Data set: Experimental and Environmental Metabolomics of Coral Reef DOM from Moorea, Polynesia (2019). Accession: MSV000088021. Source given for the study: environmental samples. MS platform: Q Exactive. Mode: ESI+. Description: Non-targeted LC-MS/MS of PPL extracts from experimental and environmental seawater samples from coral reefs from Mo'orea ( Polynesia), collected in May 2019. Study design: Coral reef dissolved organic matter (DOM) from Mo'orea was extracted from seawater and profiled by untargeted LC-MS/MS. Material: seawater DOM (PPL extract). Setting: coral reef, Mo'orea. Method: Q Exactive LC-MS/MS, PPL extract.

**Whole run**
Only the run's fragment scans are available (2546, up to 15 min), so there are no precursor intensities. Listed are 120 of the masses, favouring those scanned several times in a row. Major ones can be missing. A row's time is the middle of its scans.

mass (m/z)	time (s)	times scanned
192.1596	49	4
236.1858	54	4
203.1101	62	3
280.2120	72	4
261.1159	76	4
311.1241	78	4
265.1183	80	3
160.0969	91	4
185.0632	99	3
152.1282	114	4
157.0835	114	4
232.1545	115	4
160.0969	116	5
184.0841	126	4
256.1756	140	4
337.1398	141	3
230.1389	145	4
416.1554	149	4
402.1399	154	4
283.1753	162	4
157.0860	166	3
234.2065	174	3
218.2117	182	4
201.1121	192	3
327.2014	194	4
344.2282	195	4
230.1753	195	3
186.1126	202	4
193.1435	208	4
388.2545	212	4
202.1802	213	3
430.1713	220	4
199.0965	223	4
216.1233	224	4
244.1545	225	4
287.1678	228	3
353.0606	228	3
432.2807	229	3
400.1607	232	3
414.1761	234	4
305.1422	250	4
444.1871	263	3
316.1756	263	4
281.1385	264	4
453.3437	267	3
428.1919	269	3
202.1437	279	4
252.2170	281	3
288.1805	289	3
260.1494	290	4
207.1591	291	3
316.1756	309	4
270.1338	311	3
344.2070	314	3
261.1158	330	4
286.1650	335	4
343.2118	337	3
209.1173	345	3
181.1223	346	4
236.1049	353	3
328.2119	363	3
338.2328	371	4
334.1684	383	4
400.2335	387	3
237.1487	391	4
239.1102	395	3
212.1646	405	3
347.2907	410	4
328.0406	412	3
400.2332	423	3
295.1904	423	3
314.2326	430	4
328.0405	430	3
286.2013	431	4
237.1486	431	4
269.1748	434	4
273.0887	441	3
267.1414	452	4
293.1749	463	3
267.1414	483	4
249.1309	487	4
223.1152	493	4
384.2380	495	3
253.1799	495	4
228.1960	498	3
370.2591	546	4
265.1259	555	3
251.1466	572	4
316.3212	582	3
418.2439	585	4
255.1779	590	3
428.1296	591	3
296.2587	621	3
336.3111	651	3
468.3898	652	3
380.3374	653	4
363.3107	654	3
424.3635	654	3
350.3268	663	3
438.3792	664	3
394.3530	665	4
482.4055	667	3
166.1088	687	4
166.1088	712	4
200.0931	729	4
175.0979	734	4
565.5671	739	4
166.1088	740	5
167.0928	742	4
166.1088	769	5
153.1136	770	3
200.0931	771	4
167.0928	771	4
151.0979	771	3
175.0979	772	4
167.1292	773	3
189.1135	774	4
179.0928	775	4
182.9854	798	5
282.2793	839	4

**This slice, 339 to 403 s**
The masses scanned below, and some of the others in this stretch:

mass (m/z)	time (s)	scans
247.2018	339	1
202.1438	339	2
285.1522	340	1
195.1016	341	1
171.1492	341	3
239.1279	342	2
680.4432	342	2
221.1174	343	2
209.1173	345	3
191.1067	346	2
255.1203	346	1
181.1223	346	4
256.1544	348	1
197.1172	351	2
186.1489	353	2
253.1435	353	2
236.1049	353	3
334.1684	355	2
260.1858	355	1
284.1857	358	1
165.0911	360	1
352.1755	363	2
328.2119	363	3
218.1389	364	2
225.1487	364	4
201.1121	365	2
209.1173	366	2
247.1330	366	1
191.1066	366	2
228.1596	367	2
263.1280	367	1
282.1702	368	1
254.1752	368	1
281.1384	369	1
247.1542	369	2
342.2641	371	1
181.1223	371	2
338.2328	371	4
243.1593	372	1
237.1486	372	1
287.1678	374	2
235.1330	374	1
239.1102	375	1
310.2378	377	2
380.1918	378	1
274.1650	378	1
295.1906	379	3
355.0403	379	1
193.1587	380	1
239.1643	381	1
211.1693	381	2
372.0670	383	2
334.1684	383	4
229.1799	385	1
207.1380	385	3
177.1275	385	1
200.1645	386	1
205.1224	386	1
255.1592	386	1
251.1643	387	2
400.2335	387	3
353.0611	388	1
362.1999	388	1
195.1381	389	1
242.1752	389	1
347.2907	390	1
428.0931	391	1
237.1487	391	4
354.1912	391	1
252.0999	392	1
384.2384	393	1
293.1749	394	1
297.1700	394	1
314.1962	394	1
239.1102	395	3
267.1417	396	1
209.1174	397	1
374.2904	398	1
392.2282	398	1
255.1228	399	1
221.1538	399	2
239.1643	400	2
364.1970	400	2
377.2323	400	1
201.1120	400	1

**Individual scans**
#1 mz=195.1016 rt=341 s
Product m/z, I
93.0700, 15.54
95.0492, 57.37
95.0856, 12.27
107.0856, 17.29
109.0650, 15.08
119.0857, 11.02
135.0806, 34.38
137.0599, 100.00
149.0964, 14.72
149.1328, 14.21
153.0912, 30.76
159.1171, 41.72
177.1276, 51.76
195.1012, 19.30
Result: C11H15O3+; most likely C11H14O3 as [M+H]+. No structure assigned.
Peak formulas, by exact mass:
  195.1012 = C11H15O3+ precursor
  153.0912 = C9H13O2+ loss of C2H2O
  149.0964 = C10H13O+ loss of CH2O2
  137.0599 = C8H9O2+ loss of C3H6O
  135.0806 = C9H11O+ loss of C2H4O2
  119.0857 = C9H11+ loss of C2H4O3
  109.0650 = C7H9O+ loss of C4H6O2
  107.0856 = C8H11+ loss of C3H4O3
  95.0856 = C7H11+
  95.0492 = C6H7O+
  93.0700 = C7H9+

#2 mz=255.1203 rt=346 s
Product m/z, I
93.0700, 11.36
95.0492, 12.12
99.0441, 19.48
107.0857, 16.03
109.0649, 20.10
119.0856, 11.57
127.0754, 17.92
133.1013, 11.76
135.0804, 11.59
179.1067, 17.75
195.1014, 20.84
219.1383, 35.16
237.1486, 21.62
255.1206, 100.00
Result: Ion formula probably C11H20NaO5+.
Peak formulas, by exact mass:
  255.1206 = C11H20NaO5+ precursor
  195.1014 = C11H15O3+
  179.1067 = C11H15O2+
  135.0804 = C9H11O+
  133.1013 = C10H13+
  127.0754 = C7H11O2+
  119.0856 = C9H11+
  109.0649 = C7H9O+
  107.0857 = C8H11+
  99.0441 = C5H7O2+
  95.0492 = C6H7O+
  93.0700 = C7H9+

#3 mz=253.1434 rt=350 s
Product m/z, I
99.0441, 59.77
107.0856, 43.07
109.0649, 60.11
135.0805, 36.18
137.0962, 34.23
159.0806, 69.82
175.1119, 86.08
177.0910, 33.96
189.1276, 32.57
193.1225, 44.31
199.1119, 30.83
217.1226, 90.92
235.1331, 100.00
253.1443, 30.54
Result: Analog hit: artemisinin | CC1CCC2C(C)C(=O)OC3OC4(C)CCC1C32OO4 | [M+H-H2O]+ | delta -12.0000 | -C. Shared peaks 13, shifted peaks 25. That gives C14H21O4+. The formula is firmer than the structure.
Peak formulas, by exact mass:
  253.1443 = C14H21O4+ precursor
  235.1331 = C14H19O3+ loss of H2O
  217.1226 = C14H17O2+ loss of 2 H2O
  199.1119 = C14H15O+ loss of 3 H2O
  193.1225 = C12H17O2+ loss of C2H4O2
  189.1276 = C13H17O+ loss of CH2O2 + H2O
  177.0910 = C11H13O2+ loss of C3H8O2
  175.1119 = C12H15O+ loss of C2H6O3
  159.0806 = C11H11O+
  137.0962 = C9H13O+
  135.0805 = C9H11O+
  109.0649 = C7H9O+
  107.0856 = C8H11+
  99.0441 = C5H7O2+

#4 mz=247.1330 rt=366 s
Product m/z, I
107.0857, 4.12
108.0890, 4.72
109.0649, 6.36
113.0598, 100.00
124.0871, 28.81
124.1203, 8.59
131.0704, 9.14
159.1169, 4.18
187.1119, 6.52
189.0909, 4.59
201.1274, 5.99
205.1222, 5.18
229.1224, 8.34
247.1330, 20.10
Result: The ion is C15H19O3+.
Peak formulas, by exact mass:
  247.1330 = C15H19O3+ precursor
  229.1224 = C15H17O2+ loss of H2O
  205.1222 = C13H17O2+ loss of C2H2O
  201.1274 = C14H17O+ loss of CH2O2
  189.0909 = C12H13O2+ loss of C3H6O
  187.1119 = C13H15O+ loss of C2H4O2
  159.1169 = C12H15+ loss of C3H4O3
  131.0704 = C6H11O3+
  113.0598 = C6H9O2+
  109.0649 = C7H9O+
  107.0857 = C8H11+

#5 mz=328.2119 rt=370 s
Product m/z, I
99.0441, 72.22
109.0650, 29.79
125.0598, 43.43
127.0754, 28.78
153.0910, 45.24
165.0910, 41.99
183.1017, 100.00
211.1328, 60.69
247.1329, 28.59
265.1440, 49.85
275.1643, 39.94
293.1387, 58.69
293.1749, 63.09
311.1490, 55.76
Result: C17H30NO5+; most likely C17H26O5 as [M+NH4]+. No structure assigned.
Peak formulas, by exact mass:
  293.1749 = C17H25O4+ loss of H2O + NH3
  275.1643 = C17H23O3+ loss of 2 H2O + NH3
  265.1440 = C15H21O4+
  247.1329 = C15H19O3+
  211.1328 = C12H19O3+
  183.1017 = C10H15O3+
  165.0910 = C10H13O2+
  153.0910 = C9H13O2+
  127.0754 = C7H11O2+
  125.0598 = C7H9O2+
  109.0650 = C7H9O+
  99.0441 = C5H7O2+

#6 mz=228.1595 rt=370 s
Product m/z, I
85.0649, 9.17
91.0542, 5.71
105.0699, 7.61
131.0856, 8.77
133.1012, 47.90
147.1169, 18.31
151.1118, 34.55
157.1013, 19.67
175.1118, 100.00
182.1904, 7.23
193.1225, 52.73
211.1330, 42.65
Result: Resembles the [M+NH4]+ spectrum of Isolactarorufin (CC1(C)CC2C(C1)C(C)(O)C13CC1(COC3=O)C2O, m/z 284.1856); the precursor differs by -C3H4O. (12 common, 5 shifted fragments) That gives C12H18O3 ([M+NH4]+). Treat the relationship as a lead only.
Peak formulas, by exact mass:
  211.1330 = C12H19O3+ loss of NH3
  193.1225 = C12H17O2+ loss of H2O + NH3
  175.1118 = C12H15O+ loss of 2 H2O + NH3
  157.1013 = C12H13+
  147.1169 = C11H15+
  133.1012 = C10H13+
  131.0856 = C10H11+
  105.0699 = C8H9+
  91.0542 = C7H7+

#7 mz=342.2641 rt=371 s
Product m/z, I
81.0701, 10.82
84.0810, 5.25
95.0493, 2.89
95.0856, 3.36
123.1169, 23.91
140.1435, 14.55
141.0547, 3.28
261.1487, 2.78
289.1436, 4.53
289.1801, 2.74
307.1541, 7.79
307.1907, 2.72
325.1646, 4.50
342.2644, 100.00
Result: The ion is C19H36NO4+. Class: Fatty Acyls.
Peak formulas, by exact mass:
  342.2644 = C19H36NO4+ precursor
  141.0547 = C7H9O3+
  140.1435 = C9H18N+
  123.1169 = C9H15+
  95.0856 = C7H11+
  95.0493 = C6H7O+
  84.0810 = C5H10N+
  81.0701 = C6H9+

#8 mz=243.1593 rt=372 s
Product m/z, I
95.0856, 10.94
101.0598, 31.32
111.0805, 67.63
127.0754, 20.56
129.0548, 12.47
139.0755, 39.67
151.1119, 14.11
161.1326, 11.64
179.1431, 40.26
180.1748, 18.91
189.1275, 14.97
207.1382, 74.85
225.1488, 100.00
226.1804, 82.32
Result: The ion is C13H23O4+.
Peak formulas, by exact mass:
  225.1488 = C13H21O3+ loss of H2O
  207.1382 = C13H19O2+ loss of 2 H2O
  189.1275 = C13H17O+ loss of 3 H2O
  179.1431 = C12H19O+ loss of CH2O2 + H2O
  161.1326 = C12H17+
  151.1119 = C10H15O+ loss of C3H8O3
  139.0755 = C8H11O2+
  129.0548 = C6H9O3+
  127.0754 = C7H11O2+
  111.0805 = C7H11O+
  101.0598 = C5H9O2+
  95.0856 = C7H11+

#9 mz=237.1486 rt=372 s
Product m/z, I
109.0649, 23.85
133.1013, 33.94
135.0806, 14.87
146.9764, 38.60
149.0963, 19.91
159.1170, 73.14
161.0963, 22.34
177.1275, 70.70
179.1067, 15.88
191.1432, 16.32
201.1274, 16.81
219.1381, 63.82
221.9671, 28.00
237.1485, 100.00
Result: The ion is C14H21O3+.
Peak formulas, by exact mass:
  237.1485 = C14H21O3+ precursor
  219.1381 = C14H19O2+ loss of H2O
  201.1274 = C14H17O+ loss of 2 H2O
  191.1432 = C13H19O+ loss of CH2O2
  179.1067 = C11H15O2+ loss of C3H6O
  177.1275 = C12H17O+ loss of C2H4O2
  161.0963 = C11H13O+ loss of C3H8O2
  159.1170 = C12H15+ loss of C2H6O3
  149.0963 = C10H13O+ loss of C4H8O2
  135.0806 = C9H11O+
  133.1013 = C10H13+
  109.0649 = C7H9O+

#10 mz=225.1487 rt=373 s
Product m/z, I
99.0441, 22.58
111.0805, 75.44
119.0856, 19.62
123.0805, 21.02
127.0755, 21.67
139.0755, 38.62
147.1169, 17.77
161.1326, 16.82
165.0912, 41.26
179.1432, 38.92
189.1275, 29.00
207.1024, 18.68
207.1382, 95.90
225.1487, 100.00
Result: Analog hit: 2-(6-hydroxy-6-methyloctyl)-2H-furan-5-one | CCC(C)(O)CCCCCC1C=CC(=O)O1 | [M+H-H2O]+ | delta +15.9949 | +O. 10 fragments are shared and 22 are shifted. Ion formula C13H21O3+. Treat the relationship as a lead only.
Peak formulas, by exact mass:
  225.1487 = C13H21O3+ precursor
  207.1382 = C13H19O2+ loss of H2O
  189.1275 = C13H17O+ loss of 2 H2O
  179.1432 = C12H19O+ loss of CH2O2
  165.0912 = C10H13O2+ loss of C3H8O
  147.1169 = C11H15+ loss of C2H6O3
  139.0755 = C8H11O2+ loss of C5H10O
  127.0755 = C7H11O2+ loss of C6H10O
  119.0856 = C9H11+
  111.0805 = C7H11O+
  99.0441 = C5H7O2+

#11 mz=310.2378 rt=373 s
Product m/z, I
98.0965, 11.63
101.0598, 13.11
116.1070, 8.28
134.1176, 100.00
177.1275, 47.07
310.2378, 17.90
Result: C18H32NO3+; most likely C18H31NO3 as [M+H]+. No structure assigned. Class: Benzene and substituted derivatives.
Peak formulas, by exact mass:
  310.2378 = C18H32NO3+ precursor
  177.1275 = C12H17O+
  134.1176 = C6H16NO2+
  116.1070 = C6H14NO+
  101.0598 = C5H9O2+
  98.0965 = C6H12N+

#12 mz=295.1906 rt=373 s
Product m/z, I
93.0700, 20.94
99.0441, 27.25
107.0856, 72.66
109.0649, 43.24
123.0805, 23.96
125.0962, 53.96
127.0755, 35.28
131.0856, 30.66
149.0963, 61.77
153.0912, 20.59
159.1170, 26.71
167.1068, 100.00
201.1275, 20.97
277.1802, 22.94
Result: C17H27O4+; most likely C17H26O4 as [M+H]+. No structure assigned.
Peak formulas, by exact mass:
  277.1802 = C17H25O3+ loss of H2O
  201.1275 = C14H17O+
  167.1068 = C10H15O2+
  159.1170 = C12H15+
  153.0912 = C9H13O2+
  149.0963 = C10H13O+
  131.0856 = C10H11+
  127.0755 = C7H11O2+
  125.0962 = C8H13O+
  109.0649 = C7H9O+
  107.0856 = C8H11+
  99.0441 = C5H7O2+
  93.0700 = C7H9+

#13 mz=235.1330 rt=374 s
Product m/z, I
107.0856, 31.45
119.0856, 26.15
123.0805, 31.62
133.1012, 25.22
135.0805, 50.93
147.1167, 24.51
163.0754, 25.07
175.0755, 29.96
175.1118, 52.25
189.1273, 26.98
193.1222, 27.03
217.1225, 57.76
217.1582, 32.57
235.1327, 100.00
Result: The ion is C14H19O3+.
Peak formulas, by exact mass:
  235.1327 = C14H19O3+ precursor
  217.1225 = C14H17O2+ loss of H2O
  193.1222 = C12H17O2+ loss of C2H2O
  189.1273 = C13H17O+ loss of CH2O2
  175.1118 = C12H15O+ loss of C2H4O2
  175.0755 = C11H11O2+ loss of C3H8O
  163.0754 = C10H11O2+ loss of C4H8O
  147.1167 = C11H15+ loss of C3H4O3
  135.0805 = C9H11O+
  133.1012 = C10H13+
  119.0856 = C9H11+
  107.0856 = C8H11+

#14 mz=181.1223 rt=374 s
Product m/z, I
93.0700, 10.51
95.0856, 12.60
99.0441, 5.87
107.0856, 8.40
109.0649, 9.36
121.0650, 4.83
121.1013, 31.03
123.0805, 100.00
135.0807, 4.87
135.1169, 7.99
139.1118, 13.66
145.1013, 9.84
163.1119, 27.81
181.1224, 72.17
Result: The ion is C11H17O2+.
Peak formulas, by exact mass:
  181.1224 = C11H17O2+ precursor
  163.1119 = C11H15O+ loss of H2O
  145.1013 = C11H13+ loss of 2 H2O
  139.1118 = C9H15O+ loss of C2H2O
  135.1169 = C10H15+ loss of CH2O2
  135.0807 = C9H11O+ loss of C2H6O
  121.0650 = C8H9O+ loss of C3H8O
  109.0649 = C7H9O+ loss of C4H8O
  107.0856 = C8H11+ loss of C3H6O2
  99.0441 = C5H7O2+ loss of C6H10
  95.0856 = C7H11+ loss of C4H6O2
  93.0700 = C7H9+ loss of C4H8O2

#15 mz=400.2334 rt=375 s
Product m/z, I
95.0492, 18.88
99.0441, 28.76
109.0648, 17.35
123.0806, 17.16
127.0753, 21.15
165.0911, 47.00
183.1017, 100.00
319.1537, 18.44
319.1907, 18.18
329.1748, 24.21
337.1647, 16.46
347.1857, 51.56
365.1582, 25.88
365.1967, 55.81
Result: C20H34NO7+; most likely C20H30O7 as [M+NH4]+. No structure assigned.
Peak formulas, by exact mass:
  365.1967 = C20H29O6+ loss of H2O + NH3
  347.1857 = C20H27O5+ loss of 2 H2O + NH3
  337.1647 = C18H25O6+
  329.1748 = C20H25O4+
  319.1907 = C19H27O4+
  319.1537 = C18H23O5+
  183.1017 = C10H15O3+
  165.0911 = C10H13O2+
  127.0753 = C7H11O2+
  109.0648 = C7H9O+
  99.0441 = C5H7O2+
  95.0492 = C6H7O+

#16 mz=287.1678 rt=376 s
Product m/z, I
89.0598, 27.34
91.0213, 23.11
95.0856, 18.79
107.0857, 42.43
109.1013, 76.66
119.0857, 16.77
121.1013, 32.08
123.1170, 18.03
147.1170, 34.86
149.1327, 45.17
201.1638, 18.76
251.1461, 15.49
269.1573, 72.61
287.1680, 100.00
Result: The ion is best explained as C15H27O3S+.
Peak formulas, by exact mass:
  287.1680 = C15H27O3S+ precursor
  269.1573 = C15H25O2S+ loss of H2O
  251.1461 = C15H23OS+ loss of 2 H2O
  201.1638 = C15H21+
  149.1327 = C11H17+
  147.1170 = C11H15+
  123.1170 = C9H15+
  119.0857 = C9H11+
  109.1013 = C8H13+
  107.0857 = C8H11+
  95.0856 = C7H11+
  91.0213 = C3H7OS+

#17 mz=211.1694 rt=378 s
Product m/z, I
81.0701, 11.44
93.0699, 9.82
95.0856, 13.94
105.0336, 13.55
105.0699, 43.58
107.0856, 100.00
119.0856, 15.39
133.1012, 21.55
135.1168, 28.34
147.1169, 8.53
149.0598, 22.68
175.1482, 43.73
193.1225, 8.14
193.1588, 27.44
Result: C13H23O2+; most likely C13H22O2 as [M+H]+. No structure assigned.
Peak formulas, by exact mass:
  193.1588 = C13H21O+ loss of H2O
  175.1482 = C13H19+ loss of 2 H2O
  147.1169 = C11H15+
  135.1168 = C10H15+ loss of C3H8O2
  133.1012 = C10H13+
  107.0856 = C8H11+
  105.0699 = C8H9+
  95.0856 = C7H11+
  93.0699 = C7H9+
  81.0701 = C6H9+

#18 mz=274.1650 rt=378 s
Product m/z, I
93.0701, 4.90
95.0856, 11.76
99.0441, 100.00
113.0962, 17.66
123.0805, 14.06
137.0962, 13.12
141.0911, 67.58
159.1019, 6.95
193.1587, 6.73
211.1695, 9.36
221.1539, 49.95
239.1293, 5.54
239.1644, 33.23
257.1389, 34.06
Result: C13H24NO5+; most likely C13H20O5 as [M+NH4]+. No structure assigned.
Peak formulas, by exact mass:
  257.1389 = C13H21O5+ loss of NH3
  159.1019 = C8H15O3+
  141.0911 = C8H13O2+
  137.0962 = C9H13O+
  113.0962 = C7H13O+
  99.0441 = C5H7O2+
  95.0856 = C7H11+
  93.0701 = C7H9+

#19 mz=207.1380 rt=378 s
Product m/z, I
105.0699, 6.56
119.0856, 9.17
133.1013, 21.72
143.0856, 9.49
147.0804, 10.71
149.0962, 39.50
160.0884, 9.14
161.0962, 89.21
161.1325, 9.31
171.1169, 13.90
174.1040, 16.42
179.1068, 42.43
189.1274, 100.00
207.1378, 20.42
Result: The ion is C13H19O2+.
Peak formulas, by exact mass:
  207.1378 = C13H19O2+ precursor
  189.1274 = C13H17O+ loss of H2O
  179.1068 = C11H15O2+ loss of C2H4
  174.1040 = C12H14O+•
  171.1169 = C13H15+ loss of 2 H2O
  161.1325 = C12H17+ loss of CH2O2
  161.0962 = C11H13O+ loss of C2H6O
  149.0962 = C10H13O+ loss of C3H6O
  147.0804 = C10H11O+ loss of C3H8O
  143.0856 = C11H11+
  133.1013 = C10H13+ loss of C3H6O2
  119.0856 = C9H11+ loss of C4H8O2
  105.0699 = C8H9+

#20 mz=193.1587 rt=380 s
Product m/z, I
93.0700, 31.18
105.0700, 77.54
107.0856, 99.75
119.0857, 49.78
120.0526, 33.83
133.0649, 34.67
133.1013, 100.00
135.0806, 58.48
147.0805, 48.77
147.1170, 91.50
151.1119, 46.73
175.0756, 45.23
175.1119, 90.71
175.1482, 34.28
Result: Appears at about the same time as scan 17, and the two masses fit one molecule, C13H22O2, as [M+H]+ there and [M+H-H2O]+ here. That would make the ion C13H21O+.
Peak formulas, by exact mass:
  175.1482 = C13H19+ loss of H2O
  151.1119 = C10H15O+ loss of C3H6
  147.1170 = C11H15+ loss of C2H6O
  135.0806 = C9H11O+ loss of C4H10
  133.1013 = C10H13+ loss of C3H8O
  119.0857 = C9H11+ loss of C4H10O
  107.0856 = C8H11+ loss of C5H10O
  105.0700 = C8H9+ loss of C5H12O
  93.0700 = C7H9+

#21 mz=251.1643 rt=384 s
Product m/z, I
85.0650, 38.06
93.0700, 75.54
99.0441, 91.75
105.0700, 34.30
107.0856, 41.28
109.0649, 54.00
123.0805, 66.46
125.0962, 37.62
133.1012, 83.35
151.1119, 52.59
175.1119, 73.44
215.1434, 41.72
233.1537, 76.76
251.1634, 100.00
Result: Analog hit: Dihydroartemisinin | CC1CCC2C(C)C(O)OC3OC4(C)CCC1C32OO4 | [M+H-2H2O]+ | delta +2.0157 | +H2. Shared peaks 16, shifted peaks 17. Ion formula C15H23O3+. Treat the relationship as a lead only.
Peak formulas, by exact mass:
  251.1634 = C15H23O3+ precursor
  233.1537 = C15H21O2+ loss of H2O
  215.1434 = C15H19O+ loss of 2 H2O
  175.1119 = C12H15O+ loss of C3H8O2
  151.1119 = C10H15O+
  133.1012 = C10H13+
  125.0962 = C8H13O+
  109.0649 = C7H9O+
  107.0856 = C8H11+
  105.0700 = C8H9+
  93.0700 = C7H9+
  85.0650 = C5H9O+

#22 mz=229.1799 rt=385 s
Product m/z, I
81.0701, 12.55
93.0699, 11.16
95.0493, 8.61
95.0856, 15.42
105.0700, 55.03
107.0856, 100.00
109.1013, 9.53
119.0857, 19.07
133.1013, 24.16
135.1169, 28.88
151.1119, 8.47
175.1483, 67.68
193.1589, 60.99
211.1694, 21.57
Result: C13H25O3+; most likely C13H24O3 as [M+H]+. No structure assigned.
Peak formulas, by exact mass:
  211.1694 = C13H23O2+ loss of H2O
  193.1589 = C13H21O+ loss of 2 H2O
  175.1483 = C13H19+ loss of 3 H2O
  151.1119 = C10H15O+
  135.1169 = C10H15+
  133.1013 = C10H13+
  119.0857 = C9H11+
  109.1013 = C8H13+
  107.0856 = C8H11+
  105.0700 = C8H9+
  95.0856 = C7H11+
  95.0493 = C6H7O+
  93.0699 = C7H9+
  81.0701 = C6H9+

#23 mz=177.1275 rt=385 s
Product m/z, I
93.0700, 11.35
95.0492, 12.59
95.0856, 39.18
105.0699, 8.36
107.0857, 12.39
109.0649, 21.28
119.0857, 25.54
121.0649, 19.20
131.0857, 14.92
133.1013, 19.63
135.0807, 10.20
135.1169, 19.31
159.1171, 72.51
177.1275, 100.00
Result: The ion is C12H17O+.
Peak formulas, by exact mass:
  177.1275 = C12H17O+ precursor
  159.1171 = C12H15+ loss of H2O
  135.1169 = C10H15+ loss of C2H2O
  135.0807 = C9H11O+ loss of C3H6
  133.1013 = C10H13+ loss of C2H4O
  131.0857 = C10H11+ loss of C2H6O
  121.0649 = C8H9O+ loss of C4H8
  119.0857 = C9H11+ loss of C3H6O
  109.0649 = C7H9O+ loss of C5H8
  107.0857 = C8H11+ loss of C4H6O
  105.0699 = C8H9+ loss of C4H8O
  95.0856 = C7H11+ loss of C5H6O
  95.0492 = C6H7O+ loss of C6H10
  93.0700 = C7H9+ loss of C5H8O

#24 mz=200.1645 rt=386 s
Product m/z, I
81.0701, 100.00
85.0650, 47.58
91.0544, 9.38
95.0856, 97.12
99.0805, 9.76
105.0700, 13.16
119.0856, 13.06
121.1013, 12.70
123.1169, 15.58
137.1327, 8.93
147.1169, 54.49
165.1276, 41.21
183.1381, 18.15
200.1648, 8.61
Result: The ion is C11H22NO2+.
Peak formulas, by exact mass:
  200.1648 = C11H22NO2+ precursor
  183.1381 = C11H19O2+ loss of NH3
  165.1276 = C11H17O+ loss of H2O + NH3
  147.1169 = C11H15+ loss of 2 H2O + NH3
  137.1327 = C10H17+ loss of CH5NO2
  123.1169 = C9H15+ loss of C2H7NO2
  119.0856 = C9H11+
  105.0700 = C8H9+
  99.0805 = C6H11O+
  95.0856 = C7H11+
  91.0544 = C7H7+
  85.0650 = C5H9O+
  81.0701 = C6H9+

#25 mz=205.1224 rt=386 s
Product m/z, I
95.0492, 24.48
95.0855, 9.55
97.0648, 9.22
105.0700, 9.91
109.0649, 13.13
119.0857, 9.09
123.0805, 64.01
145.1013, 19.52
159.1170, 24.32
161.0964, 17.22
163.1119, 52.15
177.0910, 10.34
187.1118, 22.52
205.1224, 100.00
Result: The ion is C13H17O2+.
Peak formulas, by exact mass:
  205.1224 = C13H17O2+ precursor
  187.1118 = C13H15O+ loss of H2O
  177.0910 = C11H13O2+ loss of C2H4
  163.1119 = C11H15O+ loss of C2H2O
  161.0964 = C11H13O+ loss of C2H4O
  159.1170 = C12H15+ loss of CH2O2
  145.1013 = C11H13+ loss of C2H4O2
  119.0857 = C9H11+ loss of C4H6O2
  109.0649 = C7H9O+ loss of C6H8O
  105.0700 = C8H9+
  97.0648 = C6H9O+
  95.0855 = C7H11+
  95.0492 = C6H7O+

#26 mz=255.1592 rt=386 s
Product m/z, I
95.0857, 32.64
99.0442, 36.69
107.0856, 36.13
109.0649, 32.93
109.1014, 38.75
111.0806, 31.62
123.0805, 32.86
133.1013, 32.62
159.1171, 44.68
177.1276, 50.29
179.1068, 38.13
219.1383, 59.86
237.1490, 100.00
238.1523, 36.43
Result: C14H23O4+; most likely C14H22O4 as [M+H]+. No structure assigned.
Peak formulas, by exact mass:
  237.1490 = C14H21O3+ loss of H2O
  219.1383 = C14H19O2+ loss of 2 H2O
  179.1068 = C11H15O2+ loss of C3H8O2
  177.1276 = C12H17O+ loss of C2H6O3
  159.1171 = C12H15+
  133.1013 = C10H13+
  111.0806 = C7H11O+
  109.1014 = C8H13+
  109.0649 = C7H9O+
  107.0856 = C8H11+
  99.0442 = C5H7O2+
  95.0857 = C7H11+
Chance of each structure for C14H22O4 [M+H]+:
  CC1CCC2C(C)OC3OC4(C)CCC1C32OO4 (0.10)
  something else (0.90)

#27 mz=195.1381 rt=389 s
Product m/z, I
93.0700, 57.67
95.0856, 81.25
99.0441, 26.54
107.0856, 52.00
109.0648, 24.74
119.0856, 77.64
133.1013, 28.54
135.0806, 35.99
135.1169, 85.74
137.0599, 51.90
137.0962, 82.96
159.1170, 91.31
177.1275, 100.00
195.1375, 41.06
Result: The ion is C12H19O2+.
Peak formulas, by exact mass:
  195.1375 = C12H19O2+ precursor
  177.1275 = C12H17O+ loss of H2O
  159.1170 = C12H15+ loss of 2 H2O
  137.0962 = C9H13O+ loss of C3H6O
  137.0599 = C8H9O2+ loss of C4H10
  135.1169 = C10H15+ loss of C2H4O2
  135.0806 = C9H11O+ loss of C3H8O
  133.1013 = C10H13+ loss of C2H6O2
  119.0856 = C9H11+ loss of C3H8O2
  109.0648 = C7H9O+ loss of C5H10O
  107.0856 = C8H11+ loss of C4H8O2
  99.0441 = C5H7O2+ loss of C7H12
  95.0856 = C7H11+
  93.0700 = C7H9+

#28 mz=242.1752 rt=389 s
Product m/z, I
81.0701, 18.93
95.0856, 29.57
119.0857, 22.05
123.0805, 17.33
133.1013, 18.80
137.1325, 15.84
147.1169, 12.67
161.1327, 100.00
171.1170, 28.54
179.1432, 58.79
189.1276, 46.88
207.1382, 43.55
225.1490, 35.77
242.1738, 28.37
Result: The ion is C13H24NO3+.
Peak formulas, by exact mass:
  242.1738 = C13H24NO3+ precursor
  225.1490 = C13H21O3+ loss of NH3
  207.1382 = C13H19O2+ loss of H2O + NH3
  189.1276 = C13H17O+ loss of 2 H2O + NH3
  179.1432 = C12H19O+ loss of CH5NO2
  171.1170 = C13H15+
  161.1327 = C12H17+
  147.1169 = C11H15+
  137.1325 = C10H17+
  133.1013 = C10H13+
  119.0857 = C9H11+
  95.0856 = C7H11+
  81.0701 = C6H9+

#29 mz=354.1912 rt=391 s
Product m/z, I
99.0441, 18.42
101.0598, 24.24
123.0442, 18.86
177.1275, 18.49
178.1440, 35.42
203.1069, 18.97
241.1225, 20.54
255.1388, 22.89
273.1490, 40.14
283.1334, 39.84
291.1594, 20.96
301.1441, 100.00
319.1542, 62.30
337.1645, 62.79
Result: The ion is C18H28NO6+.
Peak formulas, by exact mass:
  337.1645 = C18H25O6+ loss of NH3
  319.1542 = C18H23O5+ loss of H2O + NH3
  301.1441 = C18H21O4+ loss of 2 H2O + NH3
  291.1594 = C17H23O4+ loss of CH5NO2
  283.1334 = C18H19O3+
  273.1490 = C17H21O3+
  255.1388 = C17H19O2+
  241.1225 = C16H17O2+
  203.1069 = C13H15O2+
  178.1440 = C8H20NO3+
  177.1275 = C12H17O+
  123.0442 = C7H7O2+
  101.0598 = C5H9O2+
  99.0441 = C5H7O2+

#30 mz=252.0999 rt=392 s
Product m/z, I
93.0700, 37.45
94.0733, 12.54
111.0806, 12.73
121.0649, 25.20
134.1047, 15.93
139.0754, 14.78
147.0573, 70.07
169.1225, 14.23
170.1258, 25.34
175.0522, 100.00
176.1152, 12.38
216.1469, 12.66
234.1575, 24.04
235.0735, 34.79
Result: C10H19ClNO4+; most likely C10H15ClO4 as [M+NH4]+. No structure assigned.
Peak formulas, by exact mass:
  235.0735 = C10H16ClO4+ loss of NH3
  175.0522 = C8H12ClO2+ loss of C2H7NO2
  169.1225 = C10H17O2+ loss of H2ClNO2
  147.0573 = C7H12ClO+
  139.0754 = C8H11O2+
  121.0649 = C8H9O+
  111.0806 = C7H11O+
  93.0700 = C7H9+

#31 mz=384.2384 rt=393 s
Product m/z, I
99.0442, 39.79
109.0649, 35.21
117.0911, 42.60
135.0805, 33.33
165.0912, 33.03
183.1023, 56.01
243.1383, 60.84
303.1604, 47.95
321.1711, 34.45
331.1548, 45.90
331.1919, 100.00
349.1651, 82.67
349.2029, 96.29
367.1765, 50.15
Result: C20H34NO6+; most likely C20H30O6 as [M+NH4]+. No structure assigned.
Peak formulas, by exact mass:
  183.1023 = C10H15O3+
  165.0912 = C10H13O2+
  135.0805 = C9H11O+
  117.0911 = C6H13O2+
  109.0649 = C7H9O+
  99.0442 = C5H7O2+

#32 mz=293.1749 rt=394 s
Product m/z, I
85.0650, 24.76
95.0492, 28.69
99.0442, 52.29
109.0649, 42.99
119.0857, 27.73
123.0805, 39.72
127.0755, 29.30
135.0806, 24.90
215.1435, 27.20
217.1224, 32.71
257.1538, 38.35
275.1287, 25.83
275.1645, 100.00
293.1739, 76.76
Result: The ion is C17H25O4+.
Peak formulas, by exact mass:
  293.1739 = C17H25O4+ precursor
  275.1645 = C17H23O3+ loss of H2O
  257.1538 = C17H21O2+ loss of 2 H2O
  217.1224 = C14H17O2+ loss of C3H8O2
  215.1435 = C15H19O+ loss of C2H6O3
  135.0806 = C9H11O+
  127.0755 = C7H11O2+
  119.0857 = C9H11+
  109.0649 = C7H9O+
  99.0442 = C5H7O2+
  95.0492 = C6H7O+
  85.0650 = C5H9O+

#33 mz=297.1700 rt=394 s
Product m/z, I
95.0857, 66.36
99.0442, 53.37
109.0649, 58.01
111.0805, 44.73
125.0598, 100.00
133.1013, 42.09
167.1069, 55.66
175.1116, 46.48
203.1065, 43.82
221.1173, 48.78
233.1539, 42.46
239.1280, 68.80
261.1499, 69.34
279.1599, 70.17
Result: The ion is C16H25O5+.
Peak formulas, by exact mass:
  279.1599 = C16H23O4+ loss of H2O
  239.1280 = C13H19O4+ loss of C3H6O
  233.1539 = C15H21O2+ loss of CH2O2 + H2O
  221.1173 = C13H17O3+ loss of C3H8O2
  203.1065 = C13H15O2+
  175.1116 = C12H15O+
  167.1069 = C10H15O2+
  133.1013 = C10H13+
  125.0598 = C7H9O2+
  111.0805 = C7H11O+
  109.0649 = C7H9O+
  99.0442 = C5H7O2+
  95.0857 = C7H11+

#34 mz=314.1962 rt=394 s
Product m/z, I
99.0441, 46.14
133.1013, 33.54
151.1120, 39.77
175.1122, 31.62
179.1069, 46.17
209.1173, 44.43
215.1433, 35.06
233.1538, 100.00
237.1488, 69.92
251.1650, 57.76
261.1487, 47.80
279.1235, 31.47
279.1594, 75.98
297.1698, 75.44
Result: C16H28NO5+; most likely C16H24O5 as [M+NH4]+. No structure assigned.
Peak formulas, by exact mass:
  297.1698 = C16H25O5+ loss of NH3
  279.1594 = C16H23O4+ loss of H2O + NH3
  261.1487 = C16H21O3+ loss of 2 H2O + NH3
  251.1650 = C15H23O3+ loss of CH5NO2
  237.1488 = C14H21O3+ loss of C2H7NO2
  233.1538 = C15H21O2+
  215.1433 = C15H19O+
  209.1173 = C12H17O3+
  179.1069 = C11H15O2+
  151.1120 = C10H15O+
  133.1013 = C10H13+
  99.0441 = C5H7O2+

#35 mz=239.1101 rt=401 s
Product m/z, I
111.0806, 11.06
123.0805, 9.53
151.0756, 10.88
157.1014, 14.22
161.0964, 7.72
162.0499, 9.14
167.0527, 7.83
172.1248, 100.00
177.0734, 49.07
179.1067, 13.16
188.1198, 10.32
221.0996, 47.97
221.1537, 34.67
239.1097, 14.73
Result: The ion is C13H19O2S+.
Peak formulas, by exact mass:
  239.1097 = C13H19O2S+ precursor
  221.0996 = C13H17OS+ loss of H2O
  188.1198 = C13H16O+•
  179.1067 = C11H15O2+ loss of C2H4S
  177.0734 = C11H13S+ loss of C2H6O2
  172.1248 = C13H16+•
  167.0527 = C9H11OS+ loss of C4H8O
  161.0964 = C11H13O+ loss of C2H6OS
  157.1014 = C12H13+
  151.0756 = C9H11O2+ loss of C4H8S
  111.0806 = C7H11O+

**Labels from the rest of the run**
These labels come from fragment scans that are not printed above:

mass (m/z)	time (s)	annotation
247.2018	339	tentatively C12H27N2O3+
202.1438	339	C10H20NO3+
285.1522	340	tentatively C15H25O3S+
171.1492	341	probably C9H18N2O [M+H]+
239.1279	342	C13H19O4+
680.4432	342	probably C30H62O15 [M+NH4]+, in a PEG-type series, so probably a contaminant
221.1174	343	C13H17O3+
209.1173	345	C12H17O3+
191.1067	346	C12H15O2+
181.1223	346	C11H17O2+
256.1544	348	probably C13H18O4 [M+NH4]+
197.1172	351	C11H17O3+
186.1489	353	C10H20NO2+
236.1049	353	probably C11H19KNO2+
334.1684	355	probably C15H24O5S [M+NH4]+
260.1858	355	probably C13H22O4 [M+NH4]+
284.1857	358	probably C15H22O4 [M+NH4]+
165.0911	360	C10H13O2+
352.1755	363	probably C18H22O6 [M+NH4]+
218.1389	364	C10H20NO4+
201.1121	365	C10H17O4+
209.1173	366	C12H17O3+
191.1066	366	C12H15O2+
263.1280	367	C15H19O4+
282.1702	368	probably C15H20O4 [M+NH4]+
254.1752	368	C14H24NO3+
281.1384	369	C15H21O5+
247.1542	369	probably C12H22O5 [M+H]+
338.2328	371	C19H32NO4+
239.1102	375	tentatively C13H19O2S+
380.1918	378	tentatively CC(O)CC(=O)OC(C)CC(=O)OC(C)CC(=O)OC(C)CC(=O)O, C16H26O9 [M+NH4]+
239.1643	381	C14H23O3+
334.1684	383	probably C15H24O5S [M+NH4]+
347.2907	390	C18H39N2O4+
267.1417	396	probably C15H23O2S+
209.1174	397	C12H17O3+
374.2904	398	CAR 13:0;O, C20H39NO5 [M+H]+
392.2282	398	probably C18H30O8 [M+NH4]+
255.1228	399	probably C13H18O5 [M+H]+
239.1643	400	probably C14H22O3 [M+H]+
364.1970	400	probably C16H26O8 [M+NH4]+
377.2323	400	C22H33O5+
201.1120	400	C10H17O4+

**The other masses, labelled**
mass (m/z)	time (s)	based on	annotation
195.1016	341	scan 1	probably C11H14O3 [M+H]+
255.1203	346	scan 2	tentatively C11H20NaO5+
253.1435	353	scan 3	C14H21O4+
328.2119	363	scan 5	probably C17H26O5 [M+NH4]+
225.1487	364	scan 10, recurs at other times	C13H21O3+ (perhaps background, or a peak's tail)
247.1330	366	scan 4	C15H19O3+
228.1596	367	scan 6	probably C12H18O3 [M+NH4]+
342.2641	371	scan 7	C19H36NO4+
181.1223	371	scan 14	C11H17O2+
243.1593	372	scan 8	C13H23O4+
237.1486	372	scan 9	C14H21O3+
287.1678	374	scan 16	C15H27O3S+
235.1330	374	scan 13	C14H19O3+
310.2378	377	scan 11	probably C18H31NO3 [M+H]+
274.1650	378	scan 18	probably C13H20O5 [M+NH4]+
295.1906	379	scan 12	probably C17H26O4 [M+H]+
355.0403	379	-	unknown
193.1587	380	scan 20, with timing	probably [M+H-2H2O]+ of the molecule that gives 229.1799 (C13H24O3)
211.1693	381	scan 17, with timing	probably [M+H-H2O]+ of the molecule that gives 229.1799 (C13H24O3)
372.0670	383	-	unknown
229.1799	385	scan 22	probably C13H24O3 [M+H]+
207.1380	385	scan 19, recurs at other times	C13H19O2+ (perhaps background, or a peak's tail)
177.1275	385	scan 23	C12H17O+
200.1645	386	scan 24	C11H22NO2+
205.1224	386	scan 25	C13H17O2+
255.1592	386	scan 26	probably C14H22O4 [M+H]+
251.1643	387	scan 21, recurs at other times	C15H23O3+ (perhaps background, or a peak's tail)
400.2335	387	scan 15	probably C20H30O7 [M+NH4]+
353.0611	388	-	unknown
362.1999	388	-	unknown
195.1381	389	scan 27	C12H19O2+
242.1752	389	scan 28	C13H24NO3+
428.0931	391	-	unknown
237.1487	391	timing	probably [M+H-H2O]+ of the molecule that gives 255.1592 (C14H22O4)
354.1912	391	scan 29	C18H28NO6+
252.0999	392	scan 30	probably C10H15ClO4 [M+NH4]+
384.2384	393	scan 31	probably C20H30O6 [M+NH4]+
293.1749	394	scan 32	C17H25O4+
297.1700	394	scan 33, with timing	probably [M+H]+ of the molecule that gives 314.1962 (C16H24O5)
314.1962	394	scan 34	probably C16H24O5 [M+NH4]+
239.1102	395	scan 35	C13H19O2S+
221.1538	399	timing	probably [M+H-H2O]+ of the molecule that gives 239.1643 (C14H22O3)

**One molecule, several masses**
- At 385 s, 3 masses probably come from one molecule, C13H24O3: 229.1799 [M+H]+, 211.1693 [M+H-H2O]+ and 193.1587 [M+H-2H2O]+.
- At 386 s, 2 masses probably come from one molecule, C14H22O4: 255.1592 [M+H]+ and 237.1487 [M+H-H2O]+.
- At 394 s, 2 masses probably come from one molecule, C16H24O5: 314.1962 [M+NH4]+ and 297.1700 [M+H]+.
- At 400 s, 2 masses probably come from one molecule, C14H22O3: 239.1643 [M+H]+ and 221.1538 [M+H-H2O]+.